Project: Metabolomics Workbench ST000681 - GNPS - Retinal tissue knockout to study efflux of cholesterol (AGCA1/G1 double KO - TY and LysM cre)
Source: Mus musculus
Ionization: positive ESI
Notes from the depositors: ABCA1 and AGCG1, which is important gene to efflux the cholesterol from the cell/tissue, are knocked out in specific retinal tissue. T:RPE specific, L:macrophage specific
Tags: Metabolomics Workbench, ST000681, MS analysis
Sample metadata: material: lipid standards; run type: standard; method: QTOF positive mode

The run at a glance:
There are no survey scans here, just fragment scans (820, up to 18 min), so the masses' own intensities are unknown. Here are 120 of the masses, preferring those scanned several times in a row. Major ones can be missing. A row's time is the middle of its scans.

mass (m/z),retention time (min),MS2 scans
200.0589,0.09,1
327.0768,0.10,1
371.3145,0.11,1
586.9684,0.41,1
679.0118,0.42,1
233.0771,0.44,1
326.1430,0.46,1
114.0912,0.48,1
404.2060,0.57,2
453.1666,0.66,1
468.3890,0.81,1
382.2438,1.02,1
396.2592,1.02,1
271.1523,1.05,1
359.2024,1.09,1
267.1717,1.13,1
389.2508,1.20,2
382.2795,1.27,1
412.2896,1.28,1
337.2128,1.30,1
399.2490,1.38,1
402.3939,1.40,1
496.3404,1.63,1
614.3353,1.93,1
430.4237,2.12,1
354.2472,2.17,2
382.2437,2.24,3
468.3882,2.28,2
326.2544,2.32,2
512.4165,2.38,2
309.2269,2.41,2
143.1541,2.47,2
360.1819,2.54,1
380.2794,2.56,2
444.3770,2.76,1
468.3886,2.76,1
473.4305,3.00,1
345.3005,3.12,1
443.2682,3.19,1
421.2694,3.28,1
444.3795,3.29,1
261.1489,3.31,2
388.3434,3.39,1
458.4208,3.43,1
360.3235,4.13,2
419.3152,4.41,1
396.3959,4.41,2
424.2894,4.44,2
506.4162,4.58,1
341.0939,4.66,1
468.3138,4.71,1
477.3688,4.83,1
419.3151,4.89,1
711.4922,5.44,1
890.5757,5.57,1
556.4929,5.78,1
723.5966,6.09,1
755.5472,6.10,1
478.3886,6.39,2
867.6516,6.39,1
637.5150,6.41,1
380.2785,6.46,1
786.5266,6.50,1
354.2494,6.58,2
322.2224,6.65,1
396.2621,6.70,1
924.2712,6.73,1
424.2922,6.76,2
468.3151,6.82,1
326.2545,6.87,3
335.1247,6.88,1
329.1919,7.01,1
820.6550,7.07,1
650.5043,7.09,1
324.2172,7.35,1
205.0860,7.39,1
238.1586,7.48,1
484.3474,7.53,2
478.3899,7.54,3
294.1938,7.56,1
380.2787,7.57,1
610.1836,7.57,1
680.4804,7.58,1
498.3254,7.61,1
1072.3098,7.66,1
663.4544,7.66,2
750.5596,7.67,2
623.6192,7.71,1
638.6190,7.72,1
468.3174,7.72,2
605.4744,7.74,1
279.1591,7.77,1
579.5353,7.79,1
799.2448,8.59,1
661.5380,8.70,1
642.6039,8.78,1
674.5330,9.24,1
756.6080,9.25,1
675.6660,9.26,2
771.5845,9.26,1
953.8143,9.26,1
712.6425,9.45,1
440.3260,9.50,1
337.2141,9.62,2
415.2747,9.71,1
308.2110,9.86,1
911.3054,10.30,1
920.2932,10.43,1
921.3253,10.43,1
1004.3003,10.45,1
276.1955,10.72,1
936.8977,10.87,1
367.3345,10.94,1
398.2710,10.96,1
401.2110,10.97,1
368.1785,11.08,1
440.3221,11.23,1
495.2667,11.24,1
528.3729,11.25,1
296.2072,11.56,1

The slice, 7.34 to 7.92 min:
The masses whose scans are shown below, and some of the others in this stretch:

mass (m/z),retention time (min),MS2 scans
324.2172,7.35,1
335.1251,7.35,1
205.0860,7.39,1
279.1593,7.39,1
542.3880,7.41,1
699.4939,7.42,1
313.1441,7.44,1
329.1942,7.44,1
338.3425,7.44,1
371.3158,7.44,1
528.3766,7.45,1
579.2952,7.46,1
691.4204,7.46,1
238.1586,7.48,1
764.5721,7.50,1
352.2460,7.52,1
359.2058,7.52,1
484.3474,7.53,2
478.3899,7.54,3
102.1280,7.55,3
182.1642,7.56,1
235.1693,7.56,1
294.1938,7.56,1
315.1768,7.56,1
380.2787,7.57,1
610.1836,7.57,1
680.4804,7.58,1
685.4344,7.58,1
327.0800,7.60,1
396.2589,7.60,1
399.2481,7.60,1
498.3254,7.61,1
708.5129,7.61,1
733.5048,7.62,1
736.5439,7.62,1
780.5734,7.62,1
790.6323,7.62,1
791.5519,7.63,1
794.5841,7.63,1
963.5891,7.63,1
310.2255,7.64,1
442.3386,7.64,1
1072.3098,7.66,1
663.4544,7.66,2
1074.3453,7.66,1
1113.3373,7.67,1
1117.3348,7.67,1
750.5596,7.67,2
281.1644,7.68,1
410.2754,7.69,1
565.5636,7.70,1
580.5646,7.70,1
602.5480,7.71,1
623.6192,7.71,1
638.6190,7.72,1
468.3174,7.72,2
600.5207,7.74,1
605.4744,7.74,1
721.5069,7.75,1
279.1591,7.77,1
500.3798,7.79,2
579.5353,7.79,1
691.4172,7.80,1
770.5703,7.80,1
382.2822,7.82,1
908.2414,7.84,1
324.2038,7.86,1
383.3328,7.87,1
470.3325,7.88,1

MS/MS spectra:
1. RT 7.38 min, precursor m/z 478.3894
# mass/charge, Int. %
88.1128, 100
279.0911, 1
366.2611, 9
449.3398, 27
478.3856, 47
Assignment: Ion formula probably C29H52NO4+. Estimated probability 0.59.
Assigned peaks: 88.1128 = C5H14N+ | 478.3856 = C29H52NO4+ precursor

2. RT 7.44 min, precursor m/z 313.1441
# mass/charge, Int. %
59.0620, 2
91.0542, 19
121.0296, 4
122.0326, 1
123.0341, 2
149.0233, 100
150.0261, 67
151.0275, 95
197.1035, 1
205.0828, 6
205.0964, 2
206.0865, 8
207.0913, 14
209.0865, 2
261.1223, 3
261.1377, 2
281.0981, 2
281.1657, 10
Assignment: Likely Benzyl butyl phthalate, CCCCOC(=O)c1ccccc1C(=O)OCc1ccccc1 or a close isomer (C19H20O4, [M+H]+). Much of the strong signal is not assigned to this ion.

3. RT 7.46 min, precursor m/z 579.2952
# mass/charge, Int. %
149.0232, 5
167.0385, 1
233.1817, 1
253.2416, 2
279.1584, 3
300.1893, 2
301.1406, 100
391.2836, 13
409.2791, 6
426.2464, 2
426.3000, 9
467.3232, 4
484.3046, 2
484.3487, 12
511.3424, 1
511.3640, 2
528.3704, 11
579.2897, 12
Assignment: Composition C32H44NaO8+; not identified further. A better scan would help confirm this. Estimated probability 0.94.
Assigned peaks: 149.0232 = C8H5O3+ | 301.1406 = C16H22NaO4+ | 579.2897 = C32H44NaO8+ precursor

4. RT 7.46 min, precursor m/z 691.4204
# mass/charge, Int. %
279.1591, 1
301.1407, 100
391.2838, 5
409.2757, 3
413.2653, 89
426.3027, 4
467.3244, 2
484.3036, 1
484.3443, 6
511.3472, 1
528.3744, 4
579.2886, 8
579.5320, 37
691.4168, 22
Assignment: Ion formula probably C40H60NaO8+. Estimated probability 0.68.
Assigned peaks: 301.1407 = C16H22NaO4+ | 391.2838 = C24H39O4+ | 413.2653 = C24H38NaO4+ | 691.4168 = C40H60NaO8+ precursor

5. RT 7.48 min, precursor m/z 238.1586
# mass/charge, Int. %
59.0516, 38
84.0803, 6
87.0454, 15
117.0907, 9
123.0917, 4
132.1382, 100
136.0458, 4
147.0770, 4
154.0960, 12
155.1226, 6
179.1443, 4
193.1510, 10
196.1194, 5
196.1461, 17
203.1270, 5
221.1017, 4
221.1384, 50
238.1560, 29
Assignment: Ion formula probably C17H20N+. Much of the strong signal is not assigned to this ion.

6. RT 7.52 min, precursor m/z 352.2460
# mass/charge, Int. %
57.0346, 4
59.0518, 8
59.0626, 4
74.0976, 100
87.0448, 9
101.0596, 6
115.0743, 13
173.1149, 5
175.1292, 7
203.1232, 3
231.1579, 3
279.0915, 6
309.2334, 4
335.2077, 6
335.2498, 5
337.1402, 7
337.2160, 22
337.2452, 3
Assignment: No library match. No confident formula. By mass alone: 101.0596 C5H9O2+, 87.0448 C4H7O2+.

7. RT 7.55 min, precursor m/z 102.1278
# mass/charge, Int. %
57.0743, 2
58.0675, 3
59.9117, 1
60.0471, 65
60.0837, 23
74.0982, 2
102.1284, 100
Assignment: Ion formula probably C6H16N+.

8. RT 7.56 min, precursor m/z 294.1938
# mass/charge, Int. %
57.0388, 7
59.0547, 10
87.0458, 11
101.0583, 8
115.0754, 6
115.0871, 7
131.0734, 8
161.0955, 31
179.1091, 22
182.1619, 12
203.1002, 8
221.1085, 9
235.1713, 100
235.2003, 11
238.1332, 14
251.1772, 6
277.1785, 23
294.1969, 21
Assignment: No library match. No confident formula. By mass alone: 115.0871 C5H11N2O+, 115.0754 C6H11O2+.

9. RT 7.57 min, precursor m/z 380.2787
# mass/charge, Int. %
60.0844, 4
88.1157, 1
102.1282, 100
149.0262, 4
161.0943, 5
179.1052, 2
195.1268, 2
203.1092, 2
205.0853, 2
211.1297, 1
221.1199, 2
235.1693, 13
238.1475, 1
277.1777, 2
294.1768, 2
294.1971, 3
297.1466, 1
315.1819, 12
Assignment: Ion formula probably C22H38NO4+. A better scan would help confirm this. Estimated probability 0.70.
Assigned peaks: 102.1282 = C6H16N+ | 235.1693 = C15H23O2+ loss of C7H15NO2

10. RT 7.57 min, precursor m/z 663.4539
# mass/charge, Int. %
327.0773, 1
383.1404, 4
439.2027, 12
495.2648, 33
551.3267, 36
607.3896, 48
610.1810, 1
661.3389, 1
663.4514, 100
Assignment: Putatively Tris(2,4-di-tert-butylphenyl)phosphate (C42H63O4P, [M+H]+): CC(C)(C)c1ccc(OP(=O)(Oc2ccc(C(C)(C)C)cc2C(C)(C)C)Oc2ccc(C(C)(C)C)cc2C(C)(C)C)c(C(C)(C)C)c1. Class: Organic phosphoric acids and derivatives.
Assigned peaks: 383.1404 = C22H24O4P+ | 439.2027 = C26H32O4P+ | 495.2648 = C30H40O4P+ loss of C12H24 | 551.3267 = C34H48O4P+ loss of C8H16 | 607.3896 = C38H56O4P+ loss of C4H8 | 663.4514 = C42H64O4P+ precursor

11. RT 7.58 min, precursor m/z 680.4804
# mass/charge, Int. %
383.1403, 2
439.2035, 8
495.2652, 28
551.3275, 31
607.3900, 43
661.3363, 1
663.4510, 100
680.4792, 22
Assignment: [M+NH4]+ of C42H63O4P, probably Tris(2,4-di-tert-butylphenyl)phosphate, CC(C)(C)c1ccc(OP(=O)(Oc2ccc(C(C)(C)C)cc2C(C)(C)C)Oc2ccc(C(C)(C)C)cc2C(C)(C)C)c(C(C)(C)C)c1. Estimated probability 0.73. Likely class: Organic phosphoric acids and derivatives.
Structure candidates for C42H63O4P [M+NH4]+, most likely first: 0.73 Tris(2,4-di-tert-butylphenyl)phosphate, CC(C)(C)c1ccc(OP(=O)(Oc2ccc(C(C)(C)C)cc2C(C)(C)C)Oc2ccc(C(C)(C)C)cc2C(C)(C)C)c(C(C)(C)C)c1 | 0.04 tris(3,5-ditert-butylphenyl) phosphate, CC(C)(C)c1cc(OP(=O)(Oc2cc(C(C)(C)C)cc(C(C)(C)C)c2)Oc2cc(C(C)(C)C)cc(C(C)(C)C)c2)cc(C(C)(C)C)c1 | 0.23 not listed
Assigned peaks: 439.2035 = C26H32O4P+ | 495.2652 = C30H40O4P+ loss of C12H27N | 551.3275 = C34H48O4P+ loss of C8H19N | 607.3900 = C38H56O4P+ loss of C4H11N | 663.4510 = C42H64O4P+ loss of NH3 | 680.4792 = C42H67NO4P+ precursor

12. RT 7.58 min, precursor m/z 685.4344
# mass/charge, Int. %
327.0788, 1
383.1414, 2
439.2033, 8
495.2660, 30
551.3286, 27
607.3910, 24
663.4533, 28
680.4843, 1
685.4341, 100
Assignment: Appears at about the same time as scan 10, and the two masses fit one molecule, C42H63O4P, as [M+H]+ there and [M+Na]+ here. Tentatively Tris(2,4-di-tert-butylphenyl)phosphate, CC(C)(C)c1ccc(OP(=O)(Oc2ccc(C(C)(C)C)cc2C(C)(C)C)Oc2ccc(C(C)(C)C)cc2C(C)(C)C)c(C(C)(C)C)c1 (C42H63O4P, [M+Na]+). Estimated probability 0.63. Likely class: Organic phosphoric acids and derivatives.
Structure candidates for C42H63O4P [M+Na]+, most likely first: 0.63 Tris(2,4-di-tert-butylphenyl)phosphate, CC(C)(C)c1ccc(OP(=O)(Oc2ccc(C(C)(C)C)cc2C(C)(C)C)Oc2ccc(C(C)(C)C)cc2C(C)(C)C)c(C(C)(C)C)c1 | 0.05 tris(3,5-ditert-butylphenyl) phosphate, CC(C)(C)c1cc(OP(=O)(Oc2cc(C(C)(C)C)cc(C(C)(C)C)c2)Oc2cc(C(C)(C)C)cc(C(C)(C)C)c2)cc(C(C)(C)C)c1 | 0.32 not listed
Assigned peaks: 383.1414 = C22H24O4P+ | 439.2033 = C26H32O4P+ | 495.2660 = C30H40O4P+ loss of C12H23Na | 551.3286 = C34H48O4P+ loss of C8H15Na | 685.4341 = C42H63NaO4P+ precursor

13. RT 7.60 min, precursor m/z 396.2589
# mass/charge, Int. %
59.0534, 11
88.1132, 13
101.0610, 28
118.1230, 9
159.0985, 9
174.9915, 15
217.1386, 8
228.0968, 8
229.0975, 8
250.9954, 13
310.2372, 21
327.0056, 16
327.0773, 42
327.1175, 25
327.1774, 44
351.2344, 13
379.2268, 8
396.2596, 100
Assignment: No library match. No confident formula. By mass alone: 118.1230 C6H16NO+.

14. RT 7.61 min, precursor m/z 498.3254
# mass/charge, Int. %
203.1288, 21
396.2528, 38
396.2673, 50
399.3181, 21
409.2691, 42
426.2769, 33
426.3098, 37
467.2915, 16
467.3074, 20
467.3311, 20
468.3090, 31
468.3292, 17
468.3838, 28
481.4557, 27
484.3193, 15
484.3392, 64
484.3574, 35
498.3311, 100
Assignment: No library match. No confident formula.

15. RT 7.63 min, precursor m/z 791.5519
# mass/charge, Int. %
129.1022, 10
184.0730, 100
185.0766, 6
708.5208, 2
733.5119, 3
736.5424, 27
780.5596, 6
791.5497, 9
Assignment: Tentatively the lipid PS 35:2 (C41H76NO10P, [M+NH4]+). A better scan would help confirm this. Estimated probability 0.64.
Assigned peaks: 129.1022 = C6H13N2O+ | 184.0730 = C5H15NO4P+ | 791.5497 = C41H80N2O10P+ precursor

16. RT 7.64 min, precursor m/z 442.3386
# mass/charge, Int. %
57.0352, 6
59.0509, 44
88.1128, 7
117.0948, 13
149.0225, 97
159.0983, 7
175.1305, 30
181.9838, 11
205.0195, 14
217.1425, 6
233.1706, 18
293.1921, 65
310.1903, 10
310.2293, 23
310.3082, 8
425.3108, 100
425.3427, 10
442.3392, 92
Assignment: Ion formula probably C21H48NO8+. A better scan would help confirm this.

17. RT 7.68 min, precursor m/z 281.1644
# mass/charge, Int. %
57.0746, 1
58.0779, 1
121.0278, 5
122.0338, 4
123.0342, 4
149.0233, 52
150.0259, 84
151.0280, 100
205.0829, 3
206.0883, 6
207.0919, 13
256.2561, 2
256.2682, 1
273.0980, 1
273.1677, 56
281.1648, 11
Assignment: Ion formula probably C16H23O4+. What was isolated is the M+2 isotope of that ion.

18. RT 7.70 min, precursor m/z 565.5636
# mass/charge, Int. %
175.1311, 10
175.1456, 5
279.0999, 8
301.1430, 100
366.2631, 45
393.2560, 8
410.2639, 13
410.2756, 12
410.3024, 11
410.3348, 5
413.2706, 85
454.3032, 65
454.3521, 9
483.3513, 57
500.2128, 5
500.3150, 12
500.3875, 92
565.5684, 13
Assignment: Ion formula probably C36H73N2O2+. A better scan would help confirm this. Much of the strong signal is not assigned to this ion.

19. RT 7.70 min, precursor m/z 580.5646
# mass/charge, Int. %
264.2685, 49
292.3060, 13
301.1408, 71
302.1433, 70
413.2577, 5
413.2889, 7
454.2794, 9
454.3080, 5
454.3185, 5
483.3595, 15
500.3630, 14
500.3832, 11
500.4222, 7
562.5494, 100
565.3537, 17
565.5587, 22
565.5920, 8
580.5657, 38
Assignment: Ion formula probably C37H74NO3+. A better scan would help confirm this.

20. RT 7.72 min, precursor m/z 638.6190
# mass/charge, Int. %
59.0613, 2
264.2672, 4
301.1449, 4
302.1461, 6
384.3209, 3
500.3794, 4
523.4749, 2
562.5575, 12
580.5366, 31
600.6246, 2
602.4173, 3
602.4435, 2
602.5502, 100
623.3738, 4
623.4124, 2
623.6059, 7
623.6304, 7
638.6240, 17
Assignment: Likely inorganic or metal-containing ion. Estimated probability 0.80.

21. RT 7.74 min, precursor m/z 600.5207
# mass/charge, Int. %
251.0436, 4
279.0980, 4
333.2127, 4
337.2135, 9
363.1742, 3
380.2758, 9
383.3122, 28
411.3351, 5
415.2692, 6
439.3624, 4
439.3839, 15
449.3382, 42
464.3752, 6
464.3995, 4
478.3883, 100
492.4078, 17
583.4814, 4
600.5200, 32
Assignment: Ion formula probably C35H70NO6+. Much of the strong signal is not assigned to this ion.

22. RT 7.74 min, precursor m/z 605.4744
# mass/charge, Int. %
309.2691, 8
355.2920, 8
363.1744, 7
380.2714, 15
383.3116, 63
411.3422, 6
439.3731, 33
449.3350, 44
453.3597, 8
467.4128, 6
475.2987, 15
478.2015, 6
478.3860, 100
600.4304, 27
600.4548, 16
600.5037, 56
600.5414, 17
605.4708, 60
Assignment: Ion formula probably C35H66NaO6+. Another ion of the same compound would help confirm this. Much of the strong signal is not assigned to this ion.

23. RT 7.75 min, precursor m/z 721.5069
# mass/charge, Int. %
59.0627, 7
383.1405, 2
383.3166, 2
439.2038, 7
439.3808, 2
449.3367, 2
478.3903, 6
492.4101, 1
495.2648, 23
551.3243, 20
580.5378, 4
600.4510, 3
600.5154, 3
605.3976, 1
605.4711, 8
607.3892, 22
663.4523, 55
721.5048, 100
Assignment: Ion formula probably C44H70N2O4P+. Another ion of the same compound would help confirm this. Estimated probability 0.65.
Assigned peaks: 439.2038 = C26H32O4P+ | 495.2648 = C30H40O4P+ | 600.4510 = C37H63NO3P+ loss of C7H7NO | 600.5154 = C42H66NO+ loss of C2H4NO3P | 607.3892 = C38H56O4P+ loss of C6H14N2 | 663.4523 = C42H64O4P+ loss of C2H6N2 | 721.5048 = C44H70N2O4P+ precursor

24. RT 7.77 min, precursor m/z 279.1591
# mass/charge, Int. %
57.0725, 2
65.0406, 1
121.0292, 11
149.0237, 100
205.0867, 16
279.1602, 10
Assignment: Likely formula C16H22O4 ([M+H]+, ion C16H23O4+). Estimated probability 0.89. Likely class: Benzene and substituted derivatives.
Assigned peaks: 121.0292 = C7H5O2+ loss of C9H18O2 | 149.0237 = C8H5O3+ loss of C8H18O | 205.0867 = C12H13O3+ loss of C4H10O | 279.1602 = C16H23O4+ precursor

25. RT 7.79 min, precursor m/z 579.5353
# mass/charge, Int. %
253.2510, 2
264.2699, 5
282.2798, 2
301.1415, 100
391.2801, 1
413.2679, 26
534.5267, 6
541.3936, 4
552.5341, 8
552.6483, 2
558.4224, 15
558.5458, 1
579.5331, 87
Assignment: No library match. Ranked ion formulas (unconfirmed): C37H71O4+ 0.31.

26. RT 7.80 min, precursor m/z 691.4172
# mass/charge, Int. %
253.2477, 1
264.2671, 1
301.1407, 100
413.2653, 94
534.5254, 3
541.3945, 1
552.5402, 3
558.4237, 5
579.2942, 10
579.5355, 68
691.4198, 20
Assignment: Ion formula probably C40H60NaO8+. Estimated probability 0.68.
Assigned peaks: 301.1407 = C16H22NaO4+ | 413.2653 = C24H38NaO4+ | 579.2942 = C32H44NaO8+ loss of C8H16 | 691.4198 = C40H60NaO8+ precursor

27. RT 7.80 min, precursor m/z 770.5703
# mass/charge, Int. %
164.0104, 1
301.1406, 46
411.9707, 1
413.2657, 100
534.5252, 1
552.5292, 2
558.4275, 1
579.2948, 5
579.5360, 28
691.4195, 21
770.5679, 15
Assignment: Ion formula probably C43H81NO8P+. Estimated probability 0.66.
Assigned peaks: 301.1406 = C11H26O7P+ | 413.2657 = C19H42O7P+ | 579.5360 = C37H71O4+ loss of C6H10NO4P | 770.5679 = C43H81NO8P+ precursor

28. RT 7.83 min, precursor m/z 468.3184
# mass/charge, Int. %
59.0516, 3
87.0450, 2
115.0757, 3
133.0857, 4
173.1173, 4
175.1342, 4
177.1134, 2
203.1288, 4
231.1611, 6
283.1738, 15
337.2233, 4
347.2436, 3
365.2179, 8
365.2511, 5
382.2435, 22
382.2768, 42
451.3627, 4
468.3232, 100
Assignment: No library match. No confident formula. By mass alone: 173.1173 C9H17O3+, 115.0757 C6H11O2+.

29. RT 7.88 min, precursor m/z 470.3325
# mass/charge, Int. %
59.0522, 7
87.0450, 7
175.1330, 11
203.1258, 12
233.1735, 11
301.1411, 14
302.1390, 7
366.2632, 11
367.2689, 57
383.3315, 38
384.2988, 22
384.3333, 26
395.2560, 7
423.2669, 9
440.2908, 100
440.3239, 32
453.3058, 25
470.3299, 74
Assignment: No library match. No confident formula. Losses from the precursor: NH3 to 453.3058, C3H2O3 to 384.3333.

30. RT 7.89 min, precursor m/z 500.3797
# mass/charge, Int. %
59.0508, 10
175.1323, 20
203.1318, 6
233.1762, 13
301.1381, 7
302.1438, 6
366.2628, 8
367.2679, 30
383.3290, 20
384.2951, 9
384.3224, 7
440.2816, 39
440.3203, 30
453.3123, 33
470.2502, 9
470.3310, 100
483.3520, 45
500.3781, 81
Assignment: Ion formula probably C24H54NO9+. This spectrum alone may not be enough to confirm it. Estimated probability 0.64.
Assigned peaks: 175.1323 = C9H19O3+ | 233.1762 = C15H23NO+• | 302.1438 = C10H24NO9+ loss of C14H30 | 367.2679 = C18H39O7+ loss of C6H15NO2 | 440.3203 = C21H46NO8+ loss of C3H8O | 470.3310 = C22H48NO9+ loss of C2H6 | 483.3520 = C24H51O9+ loss of NH3 | 500.3781 = C24H54NO9+ precursor

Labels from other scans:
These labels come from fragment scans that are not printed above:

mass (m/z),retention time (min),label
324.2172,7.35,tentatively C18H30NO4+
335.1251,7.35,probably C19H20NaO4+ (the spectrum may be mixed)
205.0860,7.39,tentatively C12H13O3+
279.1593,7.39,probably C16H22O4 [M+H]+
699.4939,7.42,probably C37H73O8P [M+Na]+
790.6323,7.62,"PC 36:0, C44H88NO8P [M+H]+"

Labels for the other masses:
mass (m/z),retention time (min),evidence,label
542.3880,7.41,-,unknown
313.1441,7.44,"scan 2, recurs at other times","likely Benzyl butyl phthalate or an isomer, C19H20O4 [M+H]+ (the spectrum may be mixed), usually a lab contaminant (perhaps background, or a peak's tail)"
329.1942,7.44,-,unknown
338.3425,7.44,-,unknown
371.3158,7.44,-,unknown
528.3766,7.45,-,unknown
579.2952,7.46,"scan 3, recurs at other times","probably C32H44NaO8+ (perhaps background, or a peak's tail)"
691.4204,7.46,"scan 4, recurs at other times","tentatively C40H60NaO8+ (perhaps background, or a peak's tail)"
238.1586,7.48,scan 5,tentatively C17H20N+ (the spectrum may be mixed)
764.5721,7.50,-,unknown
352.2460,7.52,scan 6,unknown
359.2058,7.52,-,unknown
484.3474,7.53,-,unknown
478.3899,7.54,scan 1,tentatively C29H52NO4+
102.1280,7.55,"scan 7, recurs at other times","tentatively C6H16N+ (perhaps background, or a peak's tail)"
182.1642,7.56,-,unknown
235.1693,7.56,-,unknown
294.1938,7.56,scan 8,unknown
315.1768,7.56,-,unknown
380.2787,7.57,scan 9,tentatively C22H38NO4+
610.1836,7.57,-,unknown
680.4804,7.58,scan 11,"likely Tris(2,4-di-tert-butylphenyl)phosphate, C42H63O4P [M+NH4]+, usually a lab contaminant"
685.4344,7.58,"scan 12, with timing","probably [M+Na]+ of the molecule that gives 663.4544 (putatively Tris(2,4-di-tert-butylphenyl)phosphate), usually a lab contaminant"
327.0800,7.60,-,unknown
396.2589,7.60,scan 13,unknown
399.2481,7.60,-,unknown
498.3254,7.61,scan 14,unknown
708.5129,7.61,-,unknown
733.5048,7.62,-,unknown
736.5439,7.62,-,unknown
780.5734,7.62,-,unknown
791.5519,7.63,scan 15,"tentatively PS 35:2, C41H76NO10P [M+NH4]+"
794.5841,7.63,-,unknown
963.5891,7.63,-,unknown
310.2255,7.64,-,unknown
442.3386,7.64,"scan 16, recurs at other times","tentatively C21H48NO8+ (perhaps background, or a peak's tail)"
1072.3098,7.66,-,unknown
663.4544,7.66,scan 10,"putatively Tris(2,4-di-tert-butylphenyl)phosphate, C42H63O4P [M+H]+, usually a lab contaminant"
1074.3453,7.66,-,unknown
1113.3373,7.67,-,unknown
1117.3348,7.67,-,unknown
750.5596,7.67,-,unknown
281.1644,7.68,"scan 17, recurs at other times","perhaps an isotope peak of C16H23O4+ (perhaps background, or a peak's tail)"
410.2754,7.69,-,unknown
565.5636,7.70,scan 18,tentatively C36H73N2O2+ (the spectrum may be mixed)
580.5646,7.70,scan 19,tentatively C37H74NO3+
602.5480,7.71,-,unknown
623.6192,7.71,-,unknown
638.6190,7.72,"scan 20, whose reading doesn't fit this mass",unknown
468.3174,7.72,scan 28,unknown
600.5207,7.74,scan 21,tentatively C35H70NO6+ (the spectrum may be mixed)
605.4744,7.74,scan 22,tentatively C35H66NaO6+ (the spectrum may be mixed)
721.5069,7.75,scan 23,tentatively C44H70N2O4P+
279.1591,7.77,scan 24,probably C16H22O4 [M+H]+
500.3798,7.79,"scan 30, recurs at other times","tentatively C24H54NO9+ (perhaps background, or a peak's tail)"
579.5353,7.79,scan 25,unknown
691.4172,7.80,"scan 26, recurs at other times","tentatively C40H60NaO8+ (perhaps background, or a peak's tail)"
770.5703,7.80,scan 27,tentatively C43H81NO8P+
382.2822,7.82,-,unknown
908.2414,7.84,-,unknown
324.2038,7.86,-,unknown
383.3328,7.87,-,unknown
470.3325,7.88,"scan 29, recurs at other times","unknown (perhaps background, or a peak's tail)"

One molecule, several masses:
- At 7.66 min, 2 masses probably come from one molecule, putatively Tris(2,4-di-tert-butylphenyl)phosphate (C42H63O4P), usually a lab contaminant: 663.4544 [M+H]+ and 685.4344 [M+Na]+.